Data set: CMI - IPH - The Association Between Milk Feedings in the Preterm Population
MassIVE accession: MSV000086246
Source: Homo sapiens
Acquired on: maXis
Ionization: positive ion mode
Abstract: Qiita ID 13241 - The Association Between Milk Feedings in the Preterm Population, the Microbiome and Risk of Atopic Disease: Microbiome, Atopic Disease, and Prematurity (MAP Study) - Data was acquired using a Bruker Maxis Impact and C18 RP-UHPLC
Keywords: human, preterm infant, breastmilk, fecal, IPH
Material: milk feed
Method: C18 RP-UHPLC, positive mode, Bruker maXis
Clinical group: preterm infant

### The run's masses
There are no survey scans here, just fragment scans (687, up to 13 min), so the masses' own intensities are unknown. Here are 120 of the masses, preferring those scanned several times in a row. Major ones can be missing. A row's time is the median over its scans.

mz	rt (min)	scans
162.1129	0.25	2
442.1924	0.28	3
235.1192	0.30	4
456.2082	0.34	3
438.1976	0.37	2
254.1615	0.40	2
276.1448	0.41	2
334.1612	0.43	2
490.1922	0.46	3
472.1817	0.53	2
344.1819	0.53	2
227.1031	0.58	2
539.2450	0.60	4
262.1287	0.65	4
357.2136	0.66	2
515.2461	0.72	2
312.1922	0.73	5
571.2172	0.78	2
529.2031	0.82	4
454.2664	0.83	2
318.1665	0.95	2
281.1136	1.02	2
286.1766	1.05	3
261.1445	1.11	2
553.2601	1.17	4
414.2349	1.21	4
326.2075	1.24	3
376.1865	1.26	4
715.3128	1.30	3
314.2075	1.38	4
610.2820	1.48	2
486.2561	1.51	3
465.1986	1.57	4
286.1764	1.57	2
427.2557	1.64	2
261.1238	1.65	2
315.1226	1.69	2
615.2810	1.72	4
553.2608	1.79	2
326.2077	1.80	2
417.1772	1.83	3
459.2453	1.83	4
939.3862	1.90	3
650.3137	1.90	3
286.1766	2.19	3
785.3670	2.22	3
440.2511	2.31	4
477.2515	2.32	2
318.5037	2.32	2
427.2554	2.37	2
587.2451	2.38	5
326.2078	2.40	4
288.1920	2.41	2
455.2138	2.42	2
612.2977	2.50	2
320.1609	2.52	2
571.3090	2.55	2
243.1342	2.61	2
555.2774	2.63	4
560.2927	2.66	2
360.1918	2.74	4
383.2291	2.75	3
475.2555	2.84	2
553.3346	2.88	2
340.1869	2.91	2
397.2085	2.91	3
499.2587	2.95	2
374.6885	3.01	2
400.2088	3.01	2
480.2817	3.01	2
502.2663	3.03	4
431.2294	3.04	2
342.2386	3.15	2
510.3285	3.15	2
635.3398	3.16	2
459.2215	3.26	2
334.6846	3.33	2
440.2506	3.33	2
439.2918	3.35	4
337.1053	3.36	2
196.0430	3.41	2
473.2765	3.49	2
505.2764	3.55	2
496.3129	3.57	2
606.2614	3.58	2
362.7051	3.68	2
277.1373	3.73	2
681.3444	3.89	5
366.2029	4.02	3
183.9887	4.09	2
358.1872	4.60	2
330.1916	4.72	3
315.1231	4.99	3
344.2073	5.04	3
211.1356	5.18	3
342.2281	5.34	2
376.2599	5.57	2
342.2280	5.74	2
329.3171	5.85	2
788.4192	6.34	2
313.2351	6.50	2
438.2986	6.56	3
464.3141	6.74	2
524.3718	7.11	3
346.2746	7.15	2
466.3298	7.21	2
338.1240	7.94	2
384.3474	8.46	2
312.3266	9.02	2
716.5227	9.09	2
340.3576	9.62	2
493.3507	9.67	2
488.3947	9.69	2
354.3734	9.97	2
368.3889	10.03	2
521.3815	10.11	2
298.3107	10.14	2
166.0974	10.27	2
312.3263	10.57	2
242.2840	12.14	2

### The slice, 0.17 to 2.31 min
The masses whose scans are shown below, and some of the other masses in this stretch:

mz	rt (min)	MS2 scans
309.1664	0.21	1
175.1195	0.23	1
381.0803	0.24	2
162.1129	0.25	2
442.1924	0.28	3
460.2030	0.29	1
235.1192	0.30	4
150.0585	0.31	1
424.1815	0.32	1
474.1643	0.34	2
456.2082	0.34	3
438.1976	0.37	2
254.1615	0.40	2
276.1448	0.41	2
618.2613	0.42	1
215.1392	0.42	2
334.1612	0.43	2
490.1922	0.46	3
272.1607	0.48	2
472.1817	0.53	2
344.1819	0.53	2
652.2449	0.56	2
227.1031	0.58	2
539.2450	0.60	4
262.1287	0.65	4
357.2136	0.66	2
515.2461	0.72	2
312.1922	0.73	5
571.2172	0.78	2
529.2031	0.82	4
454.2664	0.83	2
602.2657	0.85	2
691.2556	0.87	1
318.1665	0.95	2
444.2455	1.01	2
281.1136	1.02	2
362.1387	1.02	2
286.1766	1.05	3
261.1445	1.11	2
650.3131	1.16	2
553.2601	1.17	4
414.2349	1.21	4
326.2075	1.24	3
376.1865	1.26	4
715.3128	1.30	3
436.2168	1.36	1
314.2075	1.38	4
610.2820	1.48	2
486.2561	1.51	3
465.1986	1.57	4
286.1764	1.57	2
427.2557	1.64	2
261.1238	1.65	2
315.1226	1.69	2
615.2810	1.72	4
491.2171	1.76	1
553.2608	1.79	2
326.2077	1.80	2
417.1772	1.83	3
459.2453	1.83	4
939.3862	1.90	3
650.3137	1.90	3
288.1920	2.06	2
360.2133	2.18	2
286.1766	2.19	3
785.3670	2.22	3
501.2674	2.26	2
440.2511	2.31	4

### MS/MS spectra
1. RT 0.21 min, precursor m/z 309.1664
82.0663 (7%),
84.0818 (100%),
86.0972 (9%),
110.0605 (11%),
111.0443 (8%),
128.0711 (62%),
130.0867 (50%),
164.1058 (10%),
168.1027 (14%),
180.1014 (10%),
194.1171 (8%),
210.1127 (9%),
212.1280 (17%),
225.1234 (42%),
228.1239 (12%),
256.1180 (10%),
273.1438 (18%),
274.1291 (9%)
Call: Likely fructosyl-lysine, NC(CCCCNCC(=O)C(O)C(O)C(O)CO)C(=O)O (C12H24N2O7, [M+H]+). Class: Carboxylic acids and derivatives.
Peaks: 82.0663 C5H8N+; 84.0818 C5H10N+; 86.0972 C5H12N+; 110.0605 C6H8NO+; 111.0443 C6H7O2+; 128.0711 C6H10NO2+; 130.0867 C6H12NO2+ (piece *CCCCC(N)C(=O)O); 168.1027 C9H14NO2+; 180.1014 C10H14NO2+; 194.1171 C11H16NO2+; 210.1127 C11H16NO3+; 212.1280 C11H18NO3+; 225.1234 C11H17N2O3+; 228.1239 C11H18NO4+; 256.1180 C12H18NO5+ (2 H2O + NH3 lost); 274.1291 C12H20NO6+ (H2O + NH3 lost)
Possible structures for C12H24N2O7 [M+H]+ (probability): fructosyl-lysine, NC(CCCCNCC(=O)C(O)C(O)C(O)CO)C(=O)O: 80%; something else: 20%

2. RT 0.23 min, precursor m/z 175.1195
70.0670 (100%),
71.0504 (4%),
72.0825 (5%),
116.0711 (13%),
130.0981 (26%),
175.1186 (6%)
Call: Likely Arginine, NC(N)=NCCCC(N)C(=O)O (C6H14N4O2, [M+H]+). Some main peaks are unassigned, so the spectrum may be mixed.

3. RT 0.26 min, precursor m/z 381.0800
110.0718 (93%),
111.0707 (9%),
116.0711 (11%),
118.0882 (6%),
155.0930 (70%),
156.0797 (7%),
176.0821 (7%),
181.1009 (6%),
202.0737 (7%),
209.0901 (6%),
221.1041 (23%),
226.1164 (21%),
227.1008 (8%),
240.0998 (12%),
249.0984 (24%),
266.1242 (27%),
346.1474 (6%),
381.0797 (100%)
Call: Fragments with one fitting formula: 155.0930 C6H11N4O+, 116.0711 C5H10NO2+, 110.0718 C5H8N3+. No confident formula. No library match.

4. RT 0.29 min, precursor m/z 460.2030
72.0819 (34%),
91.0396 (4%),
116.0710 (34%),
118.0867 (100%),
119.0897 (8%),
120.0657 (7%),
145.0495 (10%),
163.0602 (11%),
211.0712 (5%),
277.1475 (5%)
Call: Ion formula probably C17H34NO13+. This ion alone may not settle the call.
Peaks: 72.0819 C4H10N+; 91.0396 C3H7O3+; 116.0710 C5H10NO2+; 118.0867 C5H12NO2+; 120.0657 C4H10NO3+; 145.0495 C6H9O4+; 163.0602 C6H11O5+

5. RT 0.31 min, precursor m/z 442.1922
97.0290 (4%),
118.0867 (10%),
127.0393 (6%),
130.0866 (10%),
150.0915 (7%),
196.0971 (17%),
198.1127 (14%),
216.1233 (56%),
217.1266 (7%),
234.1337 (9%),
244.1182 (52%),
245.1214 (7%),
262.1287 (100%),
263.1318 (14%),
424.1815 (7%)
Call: Likely formula C17H31NO12 ([M+H]+, ion C17H32NO12+).
Peaks: 97.0290 C5H5O2+; 118.0867 C5H12NO2+; 127.0393 C6H7O3+; 130.0866 C6H12NO2+; 150.0915 C9H12NO+; 196.0971 C10H14NO3+; 198.1127 C10H16NO3+; 216.1233 C10H18NO4+; 234.1337 C10H20NO5+; 244.1182 C11H18NO5+; 262.1287 C11H20NO6+; 424.1815 C17H30NO11+ (H2O lost)

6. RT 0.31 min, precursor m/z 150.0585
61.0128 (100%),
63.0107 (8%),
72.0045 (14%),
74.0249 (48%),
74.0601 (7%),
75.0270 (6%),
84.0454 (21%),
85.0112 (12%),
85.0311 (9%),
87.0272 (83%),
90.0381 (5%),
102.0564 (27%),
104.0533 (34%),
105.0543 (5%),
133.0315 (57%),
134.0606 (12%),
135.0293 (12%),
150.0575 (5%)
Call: C5H11NO2S, seen as [M+H]+; assigned to Methionine, CSCCC(N)C(=O)O.

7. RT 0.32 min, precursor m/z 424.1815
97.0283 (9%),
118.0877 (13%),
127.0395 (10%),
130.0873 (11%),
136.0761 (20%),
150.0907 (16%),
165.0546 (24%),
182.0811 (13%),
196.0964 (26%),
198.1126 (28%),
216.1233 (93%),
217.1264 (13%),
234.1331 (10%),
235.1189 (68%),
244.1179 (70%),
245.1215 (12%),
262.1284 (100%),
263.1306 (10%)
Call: Elutes with scan 5, and together they fit one molecule, C17H31NO12, as [M+H]+ there and [M+H-H2O]+ here. That would make the ion C17H30NO11+.
Peaks: 97.0283 C5H5O2+; 127.0395 C6H7O3+; 130.0873 C6H12NO2+; 136.0761 C8H10NO+; 165.0546 C9H9O3+; 182.0811 C9H12NO3+; 196.0964 C10H14NO3+; 198.1126 C10H16NO3+; 216.1233 C10H18NO4+; 235.1189 C10H19O6+; 244.1179 C11H18NO5+; 262.1284 C11H20NO6+

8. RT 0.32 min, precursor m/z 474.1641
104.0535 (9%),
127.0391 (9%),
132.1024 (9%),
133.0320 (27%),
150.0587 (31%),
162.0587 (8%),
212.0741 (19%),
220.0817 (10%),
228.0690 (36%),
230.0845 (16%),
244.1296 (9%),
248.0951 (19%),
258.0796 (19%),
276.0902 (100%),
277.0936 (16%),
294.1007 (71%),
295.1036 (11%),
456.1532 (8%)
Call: Likely formula C17H31NO12S ([M+H]+, ion C17H32NO12S+).
Peaks: 104.0535 C4H10NS+; 127.0391 C6H7O3+; 132.1024 C6H14NO2+; 133.0320 C5H9O2S+; 150.0587 C5H12NO2S+; 162.0587 C6H12NO2S+; 212.0741 C10H14NO2S+; 220.0817 C8H14NO6+; 228.0690 C10H14NO3S+; 230.0845 C10H16NO3S+; 248.0951 C10H18NO4S+; 258.0796 C11H16NO4S+; 276.0902 C11H18NO5S+; 294.1007 C11H20NO6S+; 456.1532 C17H30NO11S+ (H2O lost)
Possible structures for C17H31NO12S [M+H]+ (probability): CSCCC(NCC1(O)OC(CO)C(OC2OC(CO)C(O)C(O)C2O)C1O)C(=O)O: 7%; CSCCC(NCC1(O)OCC(O)C(OC2OC(CO)C(O)C(O)C2O)C1O)C(=O)O (in silico): 5%; something else: 88%

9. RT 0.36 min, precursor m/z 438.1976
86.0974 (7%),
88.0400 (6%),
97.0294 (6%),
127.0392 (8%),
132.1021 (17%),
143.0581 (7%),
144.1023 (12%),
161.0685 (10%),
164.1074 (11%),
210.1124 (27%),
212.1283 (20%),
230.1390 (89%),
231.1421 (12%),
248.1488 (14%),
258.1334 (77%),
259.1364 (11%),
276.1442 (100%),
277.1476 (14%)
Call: Ion formula C18H32NO11+; adduct and structure open.
Peaks: 86.0974 C5H12N+; 88.0400 C3H6NO2+; 97.0294 C5H5O2+; 127.0392 C6H7O3+; 132.1021 C6H14NO2+; 144.1023 C7H14NO2+; 164.1074 C10H14NO+; 210.1124 C11H16NO3+; 212.1283 C11H18NO3+; 230.1390 C11H20NO4+; 258.1334 C12H20NO5+; 276.1442 C12H22NO6+
Possible structures for C18H33NO12 [M+H-H2O]+ (probability): CC(C)CC(NCC1(O)OC(CO)C(OC2OC(CO)C(O)C(O)C2O)C1O)C(=O)O: 10%; CC(C)CC(NCC1(O)OCC(O)C(OC2OC(CO)C(O)C(O)C2O)C1O)C(=O)O: 4%; something else: 86%

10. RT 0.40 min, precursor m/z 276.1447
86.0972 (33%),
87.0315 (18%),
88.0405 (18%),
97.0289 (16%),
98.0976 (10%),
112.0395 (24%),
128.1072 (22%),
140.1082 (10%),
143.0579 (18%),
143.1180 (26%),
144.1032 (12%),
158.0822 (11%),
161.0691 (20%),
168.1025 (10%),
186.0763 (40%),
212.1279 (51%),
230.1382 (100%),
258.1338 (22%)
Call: Ion formula C12H22NO6+; adduct and structure open. Class: Carboxylic acids and derivatives.
Peaks: 86.0972 C5H12N+; 88.0405 C3H6NO2+; 97.0289 C5H5O2+; 98.0976 C6H12N+; 112.0395 C5H6NO2+; 128.1072 C7H14NO+; 140.1082 C8H14NO+; 144.1032 C7H14NO2+; 158.0822 C7H12NO3+; 168.1025 C9H14NO2+; 186.0763 C8H12NO4+ (C4H10O2 lost); 212.1279 C11H18NO3+ (CH2O2 + H2O lost); 258.1338 C12H20NO5+ (H2O lost)
Possible structures for C12H23NO7 [M+H-H2O]+ (probability): CC(C)CC(NC(C=O)C(O)C(O)C(O)CO)C(=O)O: 46%; CC(C)CC(NCC(=O)C(O)C(O)C(O)CO)C(=O)O: 6%; something else: 48%

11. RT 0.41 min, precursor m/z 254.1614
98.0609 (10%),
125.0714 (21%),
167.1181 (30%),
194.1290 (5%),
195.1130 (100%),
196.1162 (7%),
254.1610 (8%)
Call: [M+H]+ of C11H19N5O2; a weak lead is Verpacamide A, NC(N)=NCCCC1NC(=O)C2CCCN2C1=O or something close to it. Class: Carboxylic acids and derivatives.
Peaks: 98.0609 C5H8NO+; 125.0714 C6H9N2O+; 167.1181 C9H15N2O+ (C2H5N3O lost); 194.1290 C10H16N3O+ (CH4N2O lost); 195.1130 C10H15N2O2+ (CH5N3 lost); 254.1610 C11H20N5O2+ precursor

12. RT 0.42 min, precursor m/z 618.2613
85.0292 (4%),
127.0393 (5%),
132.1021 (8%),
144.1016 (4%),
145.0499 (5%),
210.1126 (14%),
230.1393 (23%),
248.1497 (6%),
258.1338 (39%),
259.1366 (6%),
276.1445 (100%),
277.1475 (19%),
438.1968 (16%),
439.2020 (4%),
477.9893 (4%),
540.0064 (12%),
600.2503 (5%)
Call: Likely formula C24H43NO17 ([M+H]+, ion C24H44NO17+).
Peaks: 85.0292 C4H5O2+; 127.0393 C6H7O3+; 132.1021 C6H14NO2+; 144.1016 C7H14NO2+; 145.0499 C6H9O4+; 210.1126 C11H16NO3+; 230.1393 C11H20NO4+; 248.1497 C11H22NO5+; 258.1338 C12H20NO5+; 276.1445 C12H22NO6+; 438.1968 C18H32NO11+; 600.2503 C24H42NO16+ (H2O lost)

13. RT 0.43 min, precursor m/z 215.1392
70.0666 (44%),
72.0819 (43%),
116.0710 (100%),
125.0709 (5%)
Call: Ion formula C10H19N2O3+; adduct and structure open. Class: Carboxylic acids and derivatives. This scan alone may not settle the call.
Peaks: 72.0819 C4H10N+; 116.0710 C5H10NO2+ (C5H9NO lost); 125.0709 C6H9N2O+ (C4H10O2 lost)

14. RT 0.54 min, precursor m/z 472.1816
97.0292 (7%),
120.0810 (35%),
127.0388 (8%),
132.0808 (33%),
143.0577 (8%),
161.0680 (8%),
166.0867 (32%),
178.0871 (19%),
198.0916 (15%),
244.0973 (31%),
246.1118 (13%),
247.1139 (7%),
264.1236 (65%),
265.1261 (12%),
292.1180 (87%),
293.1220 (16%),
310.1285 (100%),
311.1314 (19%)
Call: Ion formula C21H30NO11+; adduct and structure open.
Peaks: 97.0292 C5H5O2+; 120.0810 C8H10N+; 127.0388 C6H7O3+; 132.0808 C9H10N+; 166.0867 C9H12NO2+; 178.0871 C10H12NO2+; 198.0916 C13H12NO+; 244.0973 C14H14NO3+; 264.1236 C14H18NO4+; 292.1180 C15H18NO5+; 310.1285 C15H20NO6+

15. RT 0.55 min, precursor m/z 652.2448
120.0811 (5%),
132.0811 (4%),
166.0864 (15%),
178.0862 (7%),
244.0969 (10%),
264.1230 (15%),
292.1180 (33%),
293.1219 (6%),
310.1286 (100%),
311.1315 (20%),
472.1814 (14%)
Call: Likely formula C27H41NO17 ([M+H]+, ion C27H42NO17+).
Peaks: 120.0811 C8H10N+; 132.0811 C9H10N+; 166.0864 C9H12NO2+; 178.0862 C10H12NO2+; 244.0969 C14H14NO3+; 264.1230 C14H18NO4+; 292.1180 C15H18NO5+; 310.1286 C15H20NO6+; 472.1814 C21H30NO11+

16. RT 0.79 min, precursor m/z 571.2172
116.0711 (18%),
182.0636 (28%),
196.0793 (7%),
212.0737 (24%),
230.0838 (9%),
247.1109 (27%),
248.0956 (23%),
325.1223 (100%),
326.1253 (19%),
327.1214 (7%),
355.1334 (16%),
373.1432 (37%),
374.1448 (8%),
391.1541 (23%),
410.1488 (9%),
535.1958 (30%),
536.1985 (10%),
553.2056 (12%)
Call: Level 4: C25H28F2N10O2S | [M+H]+.
Peaks: 116.0711 C5H10NO2+; 182.0636 C9H12NOS+; 196.0793 C10H14NOS+; 410.1488 C18H17FN9O2+; 535.1958 C25H25F2N10S+ (2 H2O lost); 553.2056 C25H27F2N10OS+ (H2O lost)

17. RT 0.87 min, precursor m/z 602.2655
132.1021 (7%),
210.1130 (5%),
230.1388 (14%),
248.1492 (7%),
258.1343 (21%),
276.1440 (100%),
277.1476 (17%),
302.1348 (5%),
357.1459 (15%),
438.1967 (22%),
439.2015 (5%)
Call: Likely formula C24H43NO16 ([M+H]+, ion C24H44NO16+).
Peaks: 132.1021 C6H14NO2+; 210.1130 C11H16NO3+; 230.1388 C11H20NO4+; 248.1492 C11H22NO5+; 258.1343 C12H20NO5+; 276.1440 C12H22NO6+; 438.1967 C18H32NO11+

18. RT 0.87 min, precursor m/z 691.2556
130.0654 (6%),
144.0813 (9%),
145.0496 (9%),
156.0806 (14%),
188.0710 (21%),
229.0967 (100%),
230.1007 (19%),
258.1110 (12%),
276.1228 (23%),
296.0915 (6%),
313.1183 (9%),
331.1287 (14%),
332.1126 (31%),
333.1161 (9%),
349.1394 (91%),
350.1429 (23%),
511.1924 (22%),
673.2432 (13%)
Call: Likely formula C29H42N2O17 ([M+H]+, ion C29H43N2O17+).
Peaks: 130.0654 C9H8N+; 144.0813 C10H10N+; 145.0496 C6H9O4+; 156.0806 C11H10N+; 188.0710 C11H10NO2+; 258.1110 C12H18O6+•; 276.1228 C15H18NO4+; 296.0915 C17H14NO4+; 313.1183 C17H17N2O4+; 331.1287 C17H19N2O5+; 332.1126 C17H18NO6+; 349.1394 C17H21N2O6+; 511.1924 C23H31N2O11+

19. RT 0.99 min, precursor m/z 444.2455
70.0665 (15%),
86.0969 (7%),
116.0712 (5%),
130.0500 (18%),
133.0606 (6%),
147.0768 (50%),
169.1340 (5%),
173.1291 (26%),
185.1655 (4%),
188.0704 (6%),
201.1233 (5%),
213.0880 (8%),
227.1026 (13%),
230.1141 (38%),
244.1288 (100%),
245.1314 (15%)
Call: Likely formula C19H33N5O7 ([M+H]+, ion C19H34N5O7+).
Peaks: 86.0969 C5H12N+; 116.0712 C5H10NO2+; 130.0500 C5H8NO3+; 133.0606 C4H9N2O3+; 147.0768 C5H11N2O3+; 169.1340 C9H17N2O+; 173.1291 C8H17N2O2+; 185.1655 C10H21N2O+; 188.0704 C11H10NO2+; 201.1233 C9H17N2O3+; 213.0880 C9H13N2O4+; 227.1026 C10H15N2O4+; 230.1141 C9H16N3O4+
Possible structures for C19H33N5O7 [M+H]+ (probability): CCC(C)C(NC(=O)C(N)CO)C(=O)N1CCCC1C(=O)NC(CCC(N)=O)C(=O)O (in silico): 9%; CC(C)CC(NC(=O)C(N)CO)C(=O)N1CCCC1C(=O)NC(CCC(N)=O)C(=O)O (in silico): 6%; something else: 85%

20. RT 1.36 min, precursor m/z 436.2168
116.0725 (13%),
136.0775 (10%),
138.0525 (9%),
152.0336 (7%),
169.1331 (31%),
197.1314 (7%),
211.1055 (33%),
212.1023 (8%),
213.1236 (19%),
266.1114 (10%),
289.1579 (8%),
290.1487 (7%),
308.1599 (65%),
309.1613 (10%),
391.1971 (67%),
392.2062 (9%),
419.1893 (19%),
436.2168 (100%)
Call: Likely formula C18H31N5O6 ([M+Na]+, ion C18H31N5NaO6+). Class: Polypeptides.
Peaks: 138.0525 C5H9NNaO2+; 152.0336 C5H4N4O2+•; 169.1331 C9H17N2O+; 211.1055 C8H16N2NaO3+; 213.1236 C10H17N2O3+; 266.1114 C10H17N3NaO4+; 290.1487 C13H21N3NaO3+; 308.1599 C13H23N3NaO4+; 391.1971 C17H28N4NaO5+ (CH3NO lost); 436.2168 C18H31N5NaO6+ precursor

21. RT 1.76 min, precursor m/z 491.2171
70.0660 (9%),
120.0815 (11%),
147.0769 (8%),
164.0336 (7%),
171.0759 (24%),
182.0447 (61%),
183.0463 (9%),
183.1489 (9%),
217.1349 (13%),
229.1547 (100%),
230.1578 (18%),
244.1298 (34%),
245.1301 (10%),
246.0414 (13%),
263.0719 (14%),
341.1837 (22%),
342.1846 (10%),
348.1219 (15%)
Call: Likely formula C20H34N4O8S ([M+H]+, ion C20H35N4O8S+). Class: Polypeptides.
Peaks: 70.0660 C4H8N+; 120.0815 C8H10N+; 147.0769 C5H11N2O3+; 171.0759 C7H11N2O3+; 182.0447 C8H8NO4+; 183.1489 C10H19N2O+; 217.1349 C13H17N2O+; 229.1547 C11H21N2O3+; 244.1298 C10H18N3O4+; 245.1301 C14H17N2O2+; 263.0719 C17H11O3+; 341.1837 C15H25N4O5+

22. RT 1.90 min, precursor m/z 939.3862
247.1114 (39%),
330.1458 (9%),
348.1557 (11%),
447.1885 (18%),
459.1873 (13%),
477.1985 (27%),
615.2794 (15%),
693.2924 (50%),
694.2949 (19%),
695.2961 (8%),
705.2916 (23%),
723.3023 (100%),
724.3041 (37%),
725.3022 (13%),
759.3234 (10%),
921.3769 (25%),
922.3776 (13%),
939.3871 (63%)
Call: Precursor loses H2O to 921.3769, C12H20O10 to 615.2794. No confident formula. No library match.

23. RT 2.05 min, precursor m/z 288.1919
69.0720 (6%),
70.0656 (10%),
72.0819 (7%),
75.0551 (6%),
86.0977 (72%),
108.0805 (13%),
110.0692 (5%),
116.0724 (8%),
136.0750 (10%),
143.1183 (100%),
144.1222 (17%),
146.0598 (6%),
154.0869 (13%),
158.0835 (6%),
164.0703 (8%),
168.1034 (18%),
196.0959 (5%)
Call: Likely formula C13H25N3O4 ([M+H]+, ion C13H26N3O4+). This scan alone may not settle the call.
Peaks: 70.0656 C4H8N+; 72.0819 C4H10N+; 75.0551 C2H7N2O+; 108.0805 C7H10N+; 143.1183 C7H15N2O+; 146.0598 C9H8NO+; 154.0869 C8H12NO2+
Possible structures for C13H25N3O4 [M+H]+ (probability): Gly-Ile-Val, CCC(C)C(NC(=O)CN)C(=O)NC(C(=O)O)C(C)C: 21%; Gly-Leu-Val, CC(C)CC(NC(=O)CN)C(=O)NC(C(=O)O)C(C)C: 6%; something else: 73%

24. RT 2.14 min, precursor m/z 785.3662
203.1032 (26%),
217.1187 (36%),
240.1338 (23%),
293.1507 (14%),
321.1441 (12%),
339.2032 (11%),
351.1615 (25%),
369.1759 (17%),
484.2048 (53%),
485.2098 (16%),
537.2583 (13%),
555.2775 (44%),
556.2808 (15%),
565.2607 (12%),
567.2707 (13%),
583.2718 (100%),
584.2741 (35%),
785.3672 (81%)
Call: Likely formula C33H52N8O14 ([M+H]+, ion C33H53N8O14+).
Peaks: 203.1032 C8H15N2O4+; 217.1187 C9H17N2O4+; 240.1338 C9H16N6O2+•; 321.1441 C14H19N5O4+•; 351.1615 C23H19N4+; 369.1759 C15H29O10+
Possible structures for C33H52N8O14 [M+H]+ (probability): CC(C)C(NC(=O)C(CC(=O)O)NC(=O)C(CCC(=O)O)NC(=O)C(CCCCN)NC(=O)C1CCC(=O)N1)C(=O)N1CCCC1C(=O)NC(CO)C(=O)O (in silico): 17%; something else: 83%

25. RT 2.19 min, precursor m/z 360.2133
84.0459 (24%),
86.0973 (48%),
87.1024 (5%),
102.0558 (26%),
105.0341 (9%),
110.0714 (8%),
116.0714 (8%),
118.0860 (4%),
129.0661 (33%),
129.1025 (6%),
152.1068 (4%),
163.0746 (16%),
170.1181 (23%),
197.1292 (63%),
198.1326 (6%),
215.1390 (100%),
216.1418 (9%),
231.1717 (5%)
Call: Likely formula C16H29N3O6 ([M+H]+, ion C16H30N3O6+).
Peaks: 86.0973 C5H12N+; 102.0558 C4H8NO2+; 105.0341 C7H5O+; 110.0714 C5H8N3+; 116.0714 C5H10NO2+; 118.0860 C5H12NO2+; 129.0661 C5H9N2O2+; 129.1025 C6H13N2O+; 152.1068 C9H14NO+; 163.0746 C8H9N3O+•; 170.1181 C9H16NO2+; 197.1292 C10H17N2O2+; 215.1390 C10H19N2O3+; 231.1717 C11H23N2O3+
Possible structures for C16H29N3O6 [M+H]+ (probability): Glu-Ile-Val, CCC(C)C(NC(=O)C(N)CCC(=O)O)C(=O)NC(C(=O)O)C(C)C: 12%; Glu-Leu-Val, CC(C)CC(NC(=O)C(N)CCC(=O)O)C(=O)NC(C(=O)O)C(C)C: 8%; something else: 80%

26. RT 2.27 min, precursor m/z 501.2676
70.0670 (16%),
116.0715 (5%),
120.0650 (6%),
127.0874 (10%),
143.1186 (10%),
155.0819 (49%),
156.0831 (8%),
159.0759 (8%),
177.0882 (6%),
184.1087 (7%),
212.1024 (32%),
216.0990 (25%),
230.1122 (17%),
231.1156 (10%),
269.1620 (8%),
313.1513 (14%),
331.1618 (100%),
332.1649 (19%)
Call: Likely formula C21H36N6O8 ([M+H]+, ion C21H37N6O8+). Class: Polypeptides.
Peaks: 116.0715 C5H10NO2+; 120.0650 C4H10NO3+; 127.0874 C6H11N2O+; 143.1186 C7H15N2O+; 155.0819 C7H11N2O2+; 184.1087 C8H14N3O2+; 212.1024 C7H12N6O2+•; 216.0990 C8H14N3O4+; 230.1122 C7H14N6O3+•; 269.1620 C12H21N4O3+; 313.1513 C13H21N4O5+; 331.1618 C13H23N4O6+

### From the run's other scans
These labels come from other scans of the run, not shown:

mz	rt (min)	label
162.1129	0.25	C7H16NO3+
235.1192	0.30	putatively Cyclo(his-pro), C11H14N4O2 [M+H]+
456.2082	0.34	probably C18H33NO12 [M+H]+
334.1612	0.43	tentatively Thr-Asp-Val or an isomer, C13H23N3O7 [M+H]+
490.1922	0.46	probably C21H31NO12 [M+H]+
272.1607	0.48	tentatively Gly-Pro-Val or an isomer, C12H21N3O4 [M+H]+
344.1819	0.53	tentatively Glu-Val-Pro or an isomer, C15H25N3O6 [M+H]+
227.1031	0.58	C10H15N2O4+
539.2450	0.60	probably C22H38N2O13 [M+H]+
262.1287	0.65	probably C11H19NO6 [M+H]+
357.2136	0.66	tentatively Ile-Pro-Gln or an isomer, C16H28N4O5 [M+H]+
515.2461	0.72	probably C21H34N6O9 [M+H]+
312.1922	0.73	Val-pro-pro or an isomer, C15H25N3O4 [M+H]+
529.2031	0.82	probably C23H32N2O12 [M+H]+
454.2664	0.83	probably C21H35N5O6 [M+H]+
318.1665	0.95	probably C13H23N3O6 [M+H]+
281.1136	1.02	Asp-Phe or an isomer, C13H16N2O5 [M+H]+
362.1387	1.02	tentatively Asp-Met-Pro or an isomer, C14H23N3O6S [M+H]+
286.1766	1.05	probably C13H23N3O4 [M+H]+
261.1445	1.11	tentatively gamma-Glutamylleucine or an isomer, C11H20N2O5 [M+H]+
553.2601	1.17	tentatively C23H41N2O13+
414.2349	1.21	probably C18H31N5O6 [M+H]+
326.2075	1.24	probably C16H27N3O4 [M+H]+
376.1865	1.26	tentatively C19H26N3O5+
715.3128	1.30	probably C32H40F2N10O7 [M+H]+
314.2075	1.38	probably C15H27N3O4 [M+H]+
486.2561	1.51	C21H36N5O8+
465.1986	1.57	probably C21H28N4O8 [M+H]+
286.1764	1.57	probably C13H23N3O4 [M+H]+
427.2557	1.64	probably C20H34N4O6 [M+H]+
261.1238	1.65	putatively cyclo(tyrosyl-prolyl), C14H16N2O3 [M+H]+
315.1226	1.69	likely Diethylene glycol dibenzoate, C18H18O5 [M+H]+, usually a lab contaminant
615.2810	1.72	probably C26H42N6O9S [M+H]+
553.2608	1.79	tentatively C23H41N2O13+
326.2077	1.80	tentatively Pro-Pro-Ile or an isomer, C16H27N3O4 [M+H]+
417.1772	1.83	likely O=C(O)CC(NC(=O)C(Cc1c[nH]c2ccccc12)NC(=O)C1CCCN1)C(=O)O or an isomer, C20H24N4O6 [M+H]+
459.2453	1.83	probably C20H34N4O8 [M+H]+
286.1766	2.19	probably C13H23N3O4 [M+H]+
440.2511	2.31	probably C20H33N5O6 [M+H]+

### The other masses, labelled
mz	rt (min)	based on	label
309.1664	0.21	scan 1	likely fructosyl-lysine, C12H24N2O7 [M+H]+
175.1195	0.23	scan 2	likely Arginine, C6H14N4O2 [M+H]+ (the spectrum may be mixed)
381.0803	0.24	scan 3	unlabelled
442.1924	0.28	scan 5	probably C17H31NO12 [M+H]+
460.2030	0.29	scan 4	tentatively C17H34NO13+
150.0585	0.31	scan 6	likely Methionine, C5H11NO2S [M+H]+
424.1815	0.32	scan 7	C17H30NO11+
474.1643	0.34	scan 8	probably C17H31NO12S [M+H]+
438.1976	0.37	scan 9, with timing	probably [M+H-H2O]+ of the molecule that gives 456.2082 (C18H33NO12)
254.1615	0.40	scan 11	tentatively Verpacamide A or an isomer, C11H19N5O2 [M+H]+
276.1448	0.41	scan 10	C12H22NO6+
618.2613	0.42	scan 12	probably C24H43NO17 [M+H]+
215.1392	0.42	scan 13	probably C10H19N2O3+
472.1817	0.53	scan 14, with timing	probably [M+H-H2O]+ of the molecule that gives 490.1922 (C21H31NO12)
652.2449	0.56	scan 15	probably C27H41NO17 [M+H]+
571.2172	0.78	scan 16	probably C25H28F2N10O2S [M+H]+
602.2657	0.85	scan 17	probably C24H43NO16 [M+H]+
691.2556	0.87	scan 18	probably C29H42N2O17 [M+H]+
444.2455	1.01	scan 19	probably C19H33N5O7 [M+H]+
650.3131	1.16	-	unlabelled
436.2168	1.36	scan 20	probably C18H31N5O6 [M+Na]+
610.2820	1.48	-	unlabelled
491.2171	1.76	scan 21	probably C20H34N4O8S [M+H]+
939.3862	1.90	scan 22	unlabelled
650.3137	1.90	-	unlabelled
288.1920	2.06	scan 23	probably C13H25N3O4 [M+H]+
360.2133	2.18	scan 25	probably C16H29N3O6 [M+H]+
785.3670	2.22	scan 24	probably C33H52N8O14 [M+H]+
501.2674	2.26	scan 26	probably C21H36N6O8 [M+H]+

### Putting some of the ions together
- At 0.34 min, 2 masses probably come from one molecule, C18H33NO12: 456.2082 [M+H]+ and 438.1976 [M+H-H2O]+.
- At 0.46 min, 2 masses probably come from one molecule, C21H31NO12: 490.1922 [M+H]+ and 472.1817 [M+H-H2O]+.